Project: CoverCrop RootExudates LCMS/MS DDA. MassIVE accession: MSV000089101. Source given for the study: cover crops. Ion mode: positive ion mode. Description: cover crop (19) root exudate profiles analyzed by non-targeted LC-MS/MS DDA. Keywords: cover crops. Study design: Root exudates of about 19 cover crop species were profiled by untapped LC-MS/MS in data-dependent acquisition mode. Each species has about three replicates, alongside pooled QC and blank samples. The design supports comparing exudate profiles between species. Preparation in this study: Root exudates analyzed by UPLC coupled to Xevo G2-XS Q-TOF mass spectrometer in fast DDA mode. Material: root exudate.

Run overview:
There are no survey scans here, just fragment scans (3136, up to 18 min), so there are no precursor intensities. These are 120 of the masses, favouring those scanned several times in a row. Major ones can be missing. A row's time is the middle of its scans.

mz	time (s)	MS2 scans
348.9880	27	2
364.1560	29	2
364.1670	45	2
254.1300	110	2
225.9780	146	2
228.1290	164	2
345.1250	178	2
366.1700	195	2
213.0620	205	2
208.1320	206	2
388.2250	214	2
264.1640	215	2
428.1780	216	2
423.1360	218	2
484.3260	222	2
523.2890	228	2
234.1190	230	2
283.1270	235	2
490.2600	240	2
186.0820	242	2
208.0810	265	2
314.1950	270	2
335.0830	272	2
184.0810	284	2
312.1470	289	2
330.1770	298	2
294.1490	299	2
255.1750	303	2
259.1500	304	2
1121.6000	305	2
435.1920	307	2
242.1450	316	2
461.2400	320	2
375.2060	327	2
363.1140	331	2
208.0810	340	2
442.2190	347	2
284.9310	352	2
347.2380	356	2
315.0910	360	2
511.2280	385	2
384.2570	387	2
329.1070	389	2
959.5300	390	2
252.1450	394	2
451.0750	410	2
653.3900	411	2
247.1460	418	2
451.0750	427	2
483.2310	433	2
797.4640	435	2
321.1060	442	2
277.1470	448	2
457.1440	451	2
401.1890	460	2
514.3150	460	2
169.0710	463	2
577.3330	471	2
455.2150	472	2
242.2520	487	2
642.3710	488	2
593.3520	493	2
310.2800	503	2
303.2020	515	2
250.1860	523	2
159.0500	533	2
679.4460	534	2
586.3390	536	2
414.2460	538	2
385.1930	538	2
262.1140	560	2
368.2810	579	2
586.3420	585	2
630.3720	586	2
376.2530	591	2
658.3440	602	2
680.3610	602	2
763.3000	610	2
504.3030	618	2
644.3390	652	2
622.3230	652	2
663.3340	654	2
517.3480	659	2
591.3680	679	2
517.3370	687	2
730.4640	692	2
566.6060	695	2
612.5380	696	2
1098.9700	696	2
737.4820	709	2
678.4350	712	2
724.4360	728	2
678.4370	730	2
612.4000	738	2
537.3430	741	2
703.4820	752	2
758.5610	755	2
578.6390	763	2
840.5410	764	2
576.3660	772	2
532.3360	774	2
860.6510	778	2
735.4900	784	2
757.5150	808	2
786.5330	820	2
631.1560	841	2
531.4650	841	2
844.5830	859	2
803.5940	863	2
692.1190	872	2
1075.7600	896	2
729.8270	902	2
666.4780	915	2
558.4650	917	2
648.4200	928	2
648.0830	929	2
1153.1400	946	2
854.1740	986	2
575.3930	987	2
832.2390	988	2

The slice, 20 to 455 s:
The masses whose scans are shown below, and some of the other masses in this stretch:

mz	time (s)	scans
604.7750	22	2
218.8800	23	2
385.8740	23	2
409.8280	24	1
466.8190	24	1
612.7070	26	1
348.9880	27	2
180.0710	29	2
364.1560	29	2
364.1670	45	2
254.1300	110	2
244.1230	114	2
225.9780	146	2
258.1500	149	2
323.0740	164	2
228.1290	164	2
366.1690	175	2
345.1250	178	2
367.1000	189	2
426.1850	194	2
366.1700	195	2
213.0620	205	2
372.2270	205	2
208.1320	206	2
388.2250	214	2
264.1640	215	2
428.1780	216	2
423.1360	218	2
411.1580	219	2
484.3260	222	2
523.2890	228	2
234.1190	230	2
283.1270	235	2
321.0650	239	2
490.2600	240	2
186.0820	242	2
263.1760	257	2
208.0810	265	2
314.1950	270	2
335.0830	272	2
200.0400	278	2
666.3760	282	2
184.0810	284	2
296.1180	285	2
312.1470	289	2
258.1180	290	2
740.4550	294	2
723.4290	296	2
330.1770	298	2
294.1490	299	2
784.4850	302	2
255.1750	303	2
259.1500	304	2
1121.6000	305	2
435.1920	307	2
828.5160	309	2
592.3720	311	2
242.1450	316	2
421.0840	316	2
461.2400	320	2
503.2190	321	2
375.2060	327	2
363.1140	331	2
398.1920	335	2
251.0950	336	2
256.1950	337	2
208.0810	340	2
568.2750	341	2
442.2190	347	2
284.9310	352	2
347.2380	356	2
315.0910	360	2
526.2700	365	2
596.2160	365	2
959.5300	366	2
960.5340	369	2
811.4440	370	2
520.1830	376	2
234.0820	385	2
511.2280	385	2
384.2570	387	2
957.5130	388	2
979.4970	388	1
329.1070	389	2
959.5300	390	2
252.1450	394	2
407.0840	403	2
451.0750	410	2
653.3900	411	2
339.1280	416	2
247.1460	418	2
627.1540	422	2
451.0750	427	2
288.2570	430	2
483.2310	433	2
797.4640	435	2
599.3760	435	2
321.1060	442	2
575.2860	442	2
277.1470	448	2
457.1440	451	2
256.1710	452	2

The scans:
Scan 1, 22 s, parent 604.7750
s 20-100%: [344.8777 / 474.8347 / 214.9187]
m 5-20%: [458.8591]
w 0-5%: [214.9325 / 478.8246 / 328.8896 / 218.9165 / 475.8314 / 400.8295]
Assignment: Likely inorganic or metal-containing ion. Confidence 0.80.

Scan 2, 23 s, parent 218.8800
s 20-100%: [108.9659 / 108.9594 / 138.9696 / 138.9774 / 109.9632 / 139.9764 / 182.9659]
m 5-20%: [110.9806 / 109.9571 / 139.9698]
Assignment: Likely inorganic or metal-containing ion. Confidence 0.80.

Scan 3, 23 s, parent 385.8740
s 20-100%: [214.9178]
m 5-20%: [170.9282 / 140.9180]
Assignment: Likely inorganic or metal-containing ion. Confidence 0.80.

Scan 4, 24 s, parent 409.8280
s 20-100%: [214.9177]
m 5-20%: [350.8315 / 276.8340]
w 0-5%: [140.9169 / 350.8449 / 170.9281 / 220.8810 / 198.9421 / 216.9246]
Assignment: Likely inorganic or metal-containing ion. Confidence 0.65.

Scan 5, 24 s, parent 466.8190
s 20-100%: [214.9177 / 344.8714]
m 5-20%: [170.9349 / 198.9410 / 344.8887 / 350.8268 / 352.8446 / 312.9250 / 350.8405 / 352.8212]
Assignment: Likely inorganic or metal-containing ion. Confidence 0.65.

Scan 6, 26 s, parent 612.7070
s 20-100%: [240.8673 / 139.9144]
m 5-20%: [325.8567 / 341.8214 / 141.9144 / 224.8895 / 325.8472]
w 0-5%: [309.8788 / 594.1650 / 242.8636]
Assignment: Likely inorganic or metal-containing ion. Confidence 0.80.

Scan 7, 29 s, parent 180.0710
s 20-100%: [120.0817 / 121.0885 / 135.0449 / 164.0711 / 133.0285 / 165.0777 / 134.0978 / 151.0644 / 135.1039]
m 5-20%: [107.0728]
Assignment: Probably not a sample metabolite as such: calcium adduct ion, CaC8H14NO+. Confidence 0.51.

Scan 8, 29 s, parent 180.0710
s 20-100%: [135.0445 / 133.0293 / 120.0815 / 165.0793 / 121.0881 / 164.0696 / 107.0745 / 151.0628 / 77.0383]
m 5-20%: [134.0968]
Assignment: Probably not a sample metabolite as such: calcium adduct ion, CaC8H14NO+. Confidence 0.51.

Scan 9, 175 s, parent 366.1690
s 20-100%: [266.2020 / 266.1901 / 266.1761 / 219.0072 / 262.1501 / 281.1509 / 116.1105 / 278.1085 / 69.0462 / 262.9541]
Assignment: Tentative composition C20H25NNaO4+. Another ion of the same compound would help confirm this.

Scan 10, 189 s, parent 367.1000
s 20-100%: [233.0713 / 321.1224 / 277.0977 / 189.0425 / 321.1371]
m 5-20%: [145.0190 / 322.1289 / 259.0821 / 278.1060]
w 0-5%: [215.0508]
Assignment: Probably not a sample metabolite as such: iron adduct ion, FeC12H27N2O5S+. Confidence 0.52.

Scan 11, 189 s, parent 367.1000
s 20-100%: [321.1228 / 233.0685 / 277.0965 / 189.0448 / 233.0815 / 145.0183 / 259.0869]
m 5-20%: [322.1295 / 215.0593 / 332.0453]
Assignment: Probably not a sample metabolite as such: iron adduct ion, FeC12H27N2O5S+. Confidence 0.52.

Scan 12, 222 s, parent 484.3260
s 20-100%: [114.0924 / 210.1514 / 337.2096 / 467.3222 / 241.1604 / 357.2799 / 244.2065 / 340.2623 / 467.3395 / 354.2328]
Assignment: Tentative composition C26H46NO7+. The call may need more than this one scan. Confidence 0.55.

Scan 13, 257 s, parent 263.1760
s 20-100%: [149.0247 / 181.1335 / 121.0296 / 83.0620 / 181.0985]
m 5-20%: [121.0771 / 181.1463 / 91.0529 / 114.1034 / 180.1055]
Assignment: Assigned product ions: 181.1335 C10H17N2O+, 121.0296 C7H5O2+. Tentative composition C15H23N2O2+. Confidence 0.66.

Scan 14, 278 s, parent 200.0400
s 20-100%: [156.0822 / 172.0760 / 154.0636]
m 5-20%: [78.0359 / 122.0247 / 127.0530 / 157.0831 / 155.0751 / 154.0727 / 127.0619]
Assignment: Probably not a sample metabolite as such: calcium adduct ion, CaC5H12N4S+. Confidence 0.50.

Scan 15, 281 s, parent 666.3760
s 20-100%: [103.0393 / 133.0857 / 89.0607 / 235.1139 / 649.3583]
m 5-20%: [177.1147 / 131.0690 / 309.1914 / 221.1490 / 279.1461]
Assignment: Tentative composition C31H56NO14+. The call may need more than this one scan. Confidence 0.53.

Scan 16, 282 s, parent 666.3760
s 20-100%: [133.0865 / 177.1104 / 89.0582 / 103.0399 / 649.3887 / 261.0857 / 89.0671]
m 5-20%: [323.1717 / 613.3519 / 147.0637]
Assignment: Tentative composition C31H56NO14+. The call may need more than this one scan. Confidence 0.60.

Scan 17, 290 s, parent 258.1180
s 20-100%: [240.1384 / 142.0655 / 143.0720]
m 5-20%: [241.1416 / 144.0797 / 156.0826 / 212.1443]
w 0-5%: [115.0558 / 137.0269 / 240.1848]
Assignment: Probably not a sample metabolite as such: calcium adduct ion, CaC14H20NO+. Confidence 0.52.

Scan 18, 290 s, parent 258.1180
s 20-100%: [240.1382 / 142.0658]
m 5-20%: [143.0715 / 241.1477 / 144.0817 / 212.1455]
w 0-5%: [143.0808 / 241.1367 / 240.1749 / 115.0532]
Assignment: Probably not a sample metabolite as such: calcium adduct ion, CaC14H20NO+. Confidence 0.52.

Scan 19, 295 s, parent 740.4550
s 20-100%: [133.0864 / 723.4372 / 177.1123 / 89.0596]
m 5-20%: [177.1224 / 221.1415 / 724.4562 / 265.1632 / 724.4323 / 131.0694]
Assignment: Assigned ions: 724.4323 C31H66NO17+, 723.4372 C32H67O17+, 265.1632 C12H25O6+, 177.1123 C8H17O4+, 133.0864 C6H13O3+, 89.0596 C4H9O2+. Tentatively HO-PEG16-OH, OCCOCCOCCOCCOCCOCCOCCOCCOCCOCCOCCOCCOCCOCCOCCOCCO (C32H66O17, [M+NH4]+). Confidence 0.67. Class: Organooxygen compounds.
Chance of each structure for C32H66O17 [M+NH4]+: HO-PEG16-OH, OCCOCCOCCOCCOCCOCCOCCOCCOCCOCCOCCOCCOCCOCCOCCOCCO, p=0.67 | something else, p=0.33

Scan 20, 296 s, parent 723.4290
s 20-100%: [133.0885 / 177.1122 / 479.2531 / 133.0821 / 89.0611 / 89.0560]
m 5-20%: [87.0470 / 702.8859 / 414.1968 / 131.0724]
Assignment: Appears at about the same time as scan 19, and the two masses fit one molecule, C32H66O17, as [M+NH4]+ there and [M+H]+ here. The ion is then C32H67O17+.

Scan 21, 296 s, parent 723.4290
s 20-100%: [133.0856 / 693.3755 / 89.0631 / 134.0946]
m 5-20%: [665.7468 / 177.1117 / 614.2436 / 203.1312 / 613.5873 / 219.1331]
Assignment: Elutes with scan 19, and together they fit one molecule, C32H66O17, as [M+NH4]+ there and [M+H]+ here. Assigned ions: 177.1117 C8H17O4+, 133.0856 C6H13O3+. [M+H]+ of C32H66O17, probably HO-PEG16-OH, OCCOCCOCCOCCOCCOCCOCCOCCOCCOCCOCCOCCOCCOCCOCCOCCO. Confidence 0.80.
Chance of each structure for C32H66O17 [M+H]+: HO-PEG16-OH, OCCOCCOCCOCCOCCOCCOCCOCCOCCOCCOCCOCCOCCOCCOCCOCCO, p=0.80 | something else, p=0.20

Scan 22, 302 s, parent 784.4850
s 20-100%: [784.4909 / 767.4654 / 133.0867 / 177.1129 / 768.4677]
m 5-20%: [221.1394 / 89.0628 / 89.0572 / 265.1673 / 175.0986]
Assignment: Assigned product ions: 767.4654 C34H71O18+, 221.1394 C10H21O5+, 177.1129 C8H17O4+, 133.0867 C6H13O3+. Likely formula C34H70O18 ([M+NH4]+, ion C34H74NO18+). Confidence 0.79. Class: Organooxygen compounds.

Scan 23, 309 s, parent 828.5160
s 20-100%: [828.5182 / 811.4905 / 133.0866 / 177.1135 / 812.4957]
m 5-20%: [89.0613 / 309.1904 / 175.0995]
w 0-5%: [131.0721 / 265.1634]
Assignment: Mass differences fit NH3 to 811.4905. Fragment formulas: 811.4905 C36H75O19+, 177.1135 C8H17O4+, 133.0866 C6H13O3+. Tentatively OCCOCCOCCOCCOCCOCCOCCOCCOCCOCCOCCOCCOCCOCCOCCOCCOCCOCCO (C36H74O19, [M+NH4]+). Confidence 0.62. Class: Organooxygen compounds.
Chance of each structure for C36H74O19 [M+NH4]+: OCCOCCOCCOCCOCCOCCOCCOCCOCCOCCOCCOCCOCCOCCOCCOCCOCCOCCO, p=0.62 | something else, p=0.38

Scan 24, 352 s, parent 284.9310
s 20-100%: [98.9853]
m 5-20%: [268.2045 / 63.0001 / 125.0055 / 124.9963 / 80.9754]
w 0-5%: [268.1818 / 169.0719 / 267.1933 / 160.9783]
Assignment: Likely inorganic or metal-containing ion. This scan alone may not settle the call. Confidence 0.73.

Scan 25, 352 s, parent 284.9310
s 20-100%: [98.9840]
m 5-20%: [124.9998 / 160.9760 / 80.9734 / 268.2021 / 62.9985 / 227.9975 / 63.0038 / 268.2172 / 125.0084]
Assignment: Likely inorganic or metal-containing ion. This scan alone may not settle the call. Confidence 0.68.

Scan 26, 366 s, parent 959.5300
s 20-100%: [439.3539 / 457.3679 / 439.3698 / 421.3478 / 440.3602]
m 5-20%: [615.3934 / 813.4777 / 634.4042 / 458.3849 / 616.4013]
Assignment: Mass differences fit C6H10O4 to 813.4777. Fragments: 457.3679 C30H49O3+, 439.3539 C30H47O2+, 421.3478 C30H45O+. Likely formula C48H78O19 ([M+H]+, ion C48H79O19+). Confidence 0.74.
Chance of each structure for C48H78O19 [M+H]+: CC1OC(OC2C(OC3C(OC4CCC5(C)C(CCC6(C)C5CC=C5C7CC(C)(CO)CC(O)C7(C)CCC56C)C4(C)CO)OC(C(=O)O)C(O)C3O)OC(CO)C(O)C2O)C(O)C(O)C1O, p=0.25 | soyasaponin A3, CC1OC(OC2C(OC3C(OC4CCC5(C)C(CCC6(C)C5CC=C5C7CC(C)(C)C(O)C(O)C7(C)CCC56C)C4(C)CO)OC(C(=O)O)C(O)C3O)OC(CO)C(O)C2O)C(O)C(O)C1O, p=0.08 | something else, p=0.67

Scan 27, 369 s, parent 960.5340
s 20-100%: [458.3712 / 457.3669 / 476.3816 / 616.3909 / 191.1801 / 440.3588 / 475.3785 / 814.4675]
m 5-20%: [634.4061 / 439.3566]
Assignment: Tentative composition C48H79O19+. The selected precursor is its M+1 isotope peak. Confidence 0.62.

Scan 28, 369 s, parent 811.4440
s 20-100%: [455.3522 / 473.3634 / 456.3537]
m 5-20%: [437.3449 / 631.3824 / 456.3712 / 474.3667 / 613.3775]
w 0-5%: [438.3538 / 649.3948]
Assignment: Fragment formulas: 473.3634 C30H49O4+, 455.3522 C30H47O3+. Tentatively CC1(C)CCC2(C(=O)O)CCC3(C)C(=CCC4C5(C)CCC(OC6OC(C(=O)O)C(O)C(O)C6OC6OC(CO)C(O)C(O)C6O)C(C)(CO)C5CCC43C)C2C1 or a related isomer (C42H66O15, [M+H]+). Confidence 0.52.

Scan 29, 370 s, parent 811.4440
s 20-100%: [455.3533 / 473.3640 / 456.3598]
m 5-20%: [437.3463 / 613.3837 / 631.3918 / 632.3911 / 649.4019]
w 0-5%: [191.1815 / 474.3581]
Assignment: Assigned product ions: 473.3640 C30H49O4+, 455.3533 C30H47O3+, 437.3463 C23H49O7+. Tentatively CC1(C)CCC2(C(=O)O)CCC3(C)C(=CCC4C5(C)CCC(OC6OC(C(=O)O)C(O)C(O)C6OC6OC(CO)C(O)C(O)C6O)C(C)(CO)C5CCC43C)C2C1 or a related isomer (C42H66O15, [M+H]+). Confidence 0.52.

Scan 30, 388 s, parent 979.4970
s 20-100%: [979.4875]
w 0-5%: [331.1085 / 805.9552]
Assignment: Likely formula C48H76O19 ([M+Na]+, ion C48H76NaO19+). Another ion of the same compound would help confirm this. Confidence 0.75.

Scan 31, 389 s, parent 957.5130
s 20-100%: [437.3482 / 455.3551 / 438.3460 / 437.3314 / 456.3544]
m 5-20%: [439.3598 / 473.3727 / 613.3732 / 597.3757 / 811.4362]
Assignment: Elutes with scan 30, and together they fit one molecule, C48H76O19, as [M+Na]+ there and [M+H]+ here. That would make the ion C48H77O19+.
Chance of each structure for C48H76O19 [M+H]+: CC1OC(OC2C(OC3C(OC4CCC5(C)C(CCC6(C)C5C(=O)C=C5C7CC(C)(C)CC(O)C7(C)CCC56C)C4(C)CO)OC(C(=O)O)C(O)C3O)OC(CO)C(O)C2O)C(O)C(O)C1O, p=0.09 | CC1OC(OC2CC(C)(C)CC3C4=CC(=O)C5C6(C)CCC(OC7OC(C(=O)O)C(O)C(O)C7OC7OC(CO)C(O)C(O)C7O)C(C)(CO)C6CCC5(C)C4(C)CCC23C)C(O)C(O)C1O, p=0.06 | CC1OC(OC2C(OC3C(OC4CCC5(C)C(CCC6(C)C5CC=C5C7CC(C)(C)CC(O)C7(C)C(=O)CC56CO)C4(C)C)OC(C(=O)O)C(O)C3O)OC(CO)C(O)C2O)C(O)C(O)C1O, p=0.06 | something else, p=0.79

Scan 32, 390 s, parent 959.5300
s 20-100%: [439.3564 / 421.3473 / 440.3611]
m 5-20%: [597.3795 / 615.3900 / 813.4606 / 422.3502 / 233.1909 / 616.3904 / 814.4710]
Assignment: Tentative composition C48H79O19+. The call may need more than this one scan. Confidence 0.60.

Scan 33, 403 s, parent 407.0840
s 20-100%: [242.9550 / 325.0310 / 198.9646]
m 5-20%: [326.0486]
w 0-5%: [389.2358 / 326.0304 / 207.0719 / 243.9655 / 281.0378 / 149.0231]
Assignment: Likely inorganic or metal-containing ion. Confidence 0.80.

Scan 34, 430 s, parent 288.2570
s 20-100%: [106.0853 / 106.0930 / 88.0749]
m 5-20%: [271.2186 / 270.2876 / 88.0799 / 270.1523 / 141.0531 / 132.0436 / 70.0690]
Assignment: Fragment formulas: 106.0853 C4H12NO2+, 88.0749 C4H10NO+. Tentatively Lauryl diethanolamide, CCCCCCCCCCCC(=O)N(CCO)CCO or a related isomer (C16H33NO3, [M+H]+).

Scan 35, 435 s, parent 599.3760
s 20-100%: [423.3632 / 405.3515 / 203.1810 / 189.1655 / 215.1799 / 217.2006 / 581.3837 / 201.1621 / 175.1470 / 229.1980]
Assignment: Peaks explained: 229.1980 C14H29S+, 215.1799 C16H23+, 201.1621 C15H21+, 175.1470 C13H19+. Tentative composition C36H55O5S+. Confidence 0.56.

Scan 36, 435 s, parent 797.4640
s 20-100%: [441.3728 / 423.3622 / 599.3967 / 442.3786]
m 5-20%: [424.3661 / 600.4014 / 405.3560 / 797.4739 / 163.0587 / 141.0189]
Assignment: Fragments: 441.3728 C30H49O2+, 423.3622 C30H47O+, 405.3560 C23H49O5+. Tentatively Soyasaponin III, CC1(C)CC(O)C2(C)CCC3(C)C(=CCC4C5(C)CCC(OC6OC(C(=O)O)C(O)C(O)C6OC6OC(CO)C(O)C(O)C6O)C(C)(CO)C5CCC43C)C2C1 or a related isomer (C42H68O14, [M+H]+). Confidence 0.65. Class: Prenol lipids.

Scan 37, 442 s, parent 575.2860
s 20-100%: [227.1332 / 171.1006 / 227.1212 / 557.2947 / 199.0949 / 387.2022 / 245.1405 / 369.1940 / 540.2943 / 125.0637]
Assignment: Tentative composition C27H39N6O8+. The call may need more than this one scan. Confidence 0.54.
Chance of each structure for C27H38N6O8 [M+H]+: CC(NC(=O)CNC(=O)C1CCCN1C(=O)C1CCCN1C(=O)C(N)Cc1ccccc1)C(=O)NC(CO)C(=O)O (in silico), p=0.07 | NC(=O)CCC(NC(=O)C1CCCN1C(=O)C1CCCN1C(=O)C(N)Cc1ccccc1)C(=O)NC(CO)C(=O)O, p=0.03 | something else, p=0.90

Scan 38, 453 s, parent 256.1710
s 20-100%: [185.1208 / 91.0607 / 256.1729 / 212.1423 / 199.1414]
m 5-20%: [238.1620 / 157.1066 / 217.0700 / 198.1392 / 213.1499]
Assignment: Mass differences fit H2O to 238.1620. Tentative composition C17H22NO+. This scan alone may not settle the call.

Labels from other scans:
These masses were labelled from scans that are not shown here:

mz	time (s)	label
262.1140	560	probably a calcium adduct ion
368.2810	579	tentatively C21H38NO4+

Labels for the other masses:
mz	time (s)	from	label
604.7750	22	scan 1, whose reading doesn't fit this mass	unknown
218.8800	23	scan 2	probably an inorganic or metal-containing ion
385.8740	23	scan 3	probably an inorganic or metal-containing ion
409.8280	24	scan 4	probably an inorganic or metal-containing ion
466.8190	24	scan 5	probably an inorganic or metal-containing ion
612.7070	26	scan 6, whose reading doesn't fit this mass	unknown
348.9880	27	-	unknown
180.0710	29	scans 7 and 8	probably a calcium adduct ion
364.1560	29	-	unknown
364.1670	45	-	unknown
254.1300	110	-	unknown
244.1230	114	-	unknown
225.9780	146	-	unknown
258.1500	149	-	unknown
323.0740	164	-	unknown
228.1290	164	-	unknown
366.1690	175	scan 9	tentatively C20H25NNaO4+
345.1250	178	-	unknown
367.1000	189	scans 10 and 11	probably an iron adduct ion
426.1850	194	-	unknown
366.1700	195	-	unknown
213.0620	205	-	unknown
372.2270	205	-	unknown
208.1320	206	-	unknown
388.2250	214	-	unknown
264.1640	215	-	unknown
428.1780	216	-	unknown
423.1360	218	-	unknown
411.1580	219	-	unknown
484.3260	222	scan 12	tentatively C26H46NO7+
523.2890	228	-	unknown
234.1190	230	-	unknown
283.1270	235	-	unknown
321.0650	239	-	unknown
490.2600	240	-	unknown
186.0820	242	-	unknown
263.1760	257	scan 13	tentatively C15H23N2O2+
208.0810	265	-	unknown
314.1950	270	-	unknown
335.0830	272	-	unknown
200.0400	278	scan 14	probably a calcium adduct ion
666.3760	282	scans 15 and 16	tentatively C31H56NO14+
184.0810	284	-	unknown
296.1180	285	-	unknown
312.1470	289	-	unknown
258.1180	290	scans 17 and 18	probably a calcium adduct ion
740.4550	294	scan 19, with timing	probably [M+NH4]+ of the molecule that gives 723.4290 (likely HO-PEG16-OH), usually a lab contaminant
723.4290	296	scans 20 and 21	likely HO-PEG16-OH, C32H66O17 [M+H]+, usually a lab contaminant
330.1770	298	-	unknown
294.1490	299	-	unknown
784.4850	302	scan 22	probably C34H70O18 [M+NH4]+, in a PEG-type series, so probably a contaminant
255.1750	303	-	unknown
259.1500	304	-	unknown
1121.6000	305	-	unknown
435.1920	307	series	likely a PEG-type polymer or detergent, in a series with steps of C2H4O
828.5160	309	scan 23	tentatively OCCOCCOCCOCCOCCOCCOCCOCCOCCOCCOCCOCCOCCOCCOCCOCCOCCOCCO, C36H74O19 [M+NH4]+, usually a lab contaminant
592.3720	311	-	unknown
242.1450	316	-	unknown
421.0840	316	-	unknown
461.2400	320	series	likely a PEG-type polymer or detergent, in a series with steps of C2H4O
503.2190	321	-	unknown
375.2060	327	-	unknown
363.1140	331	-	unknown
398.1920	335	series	likely a PEG-type polymer or detergent, in a series with steps of C2H4O
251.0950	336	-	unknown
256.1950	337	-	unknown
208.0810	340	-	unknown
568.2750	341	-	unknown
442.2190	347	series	likely a PEG-type polymer or detergent, in a series with steps of C2H4O
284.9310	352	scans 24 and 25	probably an inorganic or metal-containing ion
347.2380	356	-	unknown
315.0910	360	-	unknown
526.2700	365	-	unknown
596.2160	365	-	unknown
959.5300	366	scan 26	probably C48H78O19 [M+H]+
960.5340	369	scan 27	perhaps an isotope peak of C48H79O19+
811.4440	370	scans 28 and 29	tentatively CC1(C)CCC2(C(=O)O)CCC3(C)C(=CCC4C5(C)CCC(OC6OC(C(=O)O)C(O)C(O)C6OC6OC(CO)C(O)C(O)C6O)C(C)(CO)C5CCC43C)C2C1 or an isomer, C42H66O15 [M+H]+
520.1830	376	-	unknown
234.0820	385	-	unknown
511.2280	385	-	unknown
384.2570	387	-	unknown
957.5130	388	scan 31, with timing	probably [M+H]+ of the molecule that gives 979.4970 (C48H76O19)
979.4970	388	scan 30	probably C48H76O19 [M+Na]+
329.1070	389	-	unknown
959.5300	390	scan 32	tentatively C48H79O19+
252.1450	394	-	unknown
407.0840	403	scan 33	probably an inorganic or metal-containing ion
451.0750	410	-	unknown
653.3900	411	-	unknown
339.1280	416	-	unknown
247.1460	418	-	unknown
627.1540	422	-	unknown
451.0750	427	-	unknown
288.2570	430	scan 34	tentatively Lauryl diethanolamide or an isomer, C16H33NO3 [M+H]+, usually a lab contaminant
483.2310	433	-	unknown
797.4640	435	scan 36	tentatively Soyasaponin III or an isomer, C42H68O14 [M+H]+
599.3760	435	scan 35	tentatively C36H55O5S+
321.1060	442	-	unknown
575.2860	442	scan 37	tentatively C27H39N6O8+
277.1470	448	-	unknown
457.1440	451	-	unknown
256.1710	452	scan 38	tentatively C17H22NO+
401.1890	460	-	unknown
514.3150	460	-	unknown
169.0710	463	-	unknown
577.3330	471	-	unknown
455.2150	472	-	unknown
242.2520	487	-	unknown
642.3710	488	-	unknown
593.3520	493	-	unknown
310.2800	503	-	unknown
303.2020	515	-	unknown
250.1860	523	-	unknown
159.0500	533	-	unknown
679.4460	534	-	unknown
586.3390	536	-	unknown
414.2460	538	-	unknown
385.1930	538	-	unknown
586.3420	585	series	likely a PEG-type polymer or detergent, in a series with steps of C2H4O
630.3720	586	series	likely a PEG-type polymer or detergent, in a series with steps of C2H4O
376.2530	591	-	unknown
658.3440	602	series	likely a PEG-type polymer or detergent, in a series with steps of C2H4O
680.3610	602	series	likely a PEG-type polymer or detergent, in a series with steps of C2H4O
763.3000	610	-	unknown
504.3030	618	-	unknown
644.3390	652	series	likely a PEG-type polymer or detergent, in a series with steps of C2H4O
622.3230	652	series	likely a PEG-type polymer or detergent, in a series with steps of C2H4O
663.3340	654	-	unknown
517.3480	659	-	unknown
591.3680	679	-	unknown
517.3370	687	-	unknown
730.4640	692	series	likely a PEG-type polymer or detergent, in a series with steps of C2H4O
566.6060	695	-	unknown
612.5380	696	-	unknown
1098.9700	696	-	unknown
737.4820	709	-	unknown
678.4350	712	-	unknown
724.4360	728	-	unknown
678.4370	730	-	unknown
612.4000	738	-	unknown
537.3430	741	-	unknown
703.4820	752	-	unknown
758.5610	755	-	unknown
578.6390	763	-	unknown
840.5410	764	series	likely a PEG-type polymer or detergent, in a series with steps of C2H4O
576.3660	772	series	likely a PEG-type polymer or detergent, in a series with steps of C2H4O
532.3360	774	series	likely a PEG-type polymer or detergent, in a series with steps of C2H4O
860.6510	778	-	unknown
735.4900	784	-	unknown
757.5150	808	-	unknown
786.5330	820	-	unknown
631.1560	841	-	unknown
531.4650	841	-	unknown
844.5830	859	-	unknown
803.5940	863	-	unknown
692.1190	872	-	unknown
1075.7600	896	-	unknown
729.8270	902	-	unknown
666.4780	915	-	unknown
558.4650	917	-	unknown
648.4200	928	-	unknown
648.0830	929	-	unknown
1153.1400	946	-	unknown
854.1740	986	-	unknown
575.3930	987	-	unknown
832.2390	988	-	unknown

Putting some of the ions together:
- At 296 s, 2 masses probably come from one molecule, likely HO-PEG16-OH (C32H66O17), usually a lab contaminant: 723.4290 [M+H]+ and 740.4550 [M+NH4]+.
- At 388 s, 2 masses probably come from one molecule, C48H76O19: 979.4970 [M+Na]+ and 957.5130 [M+H]+.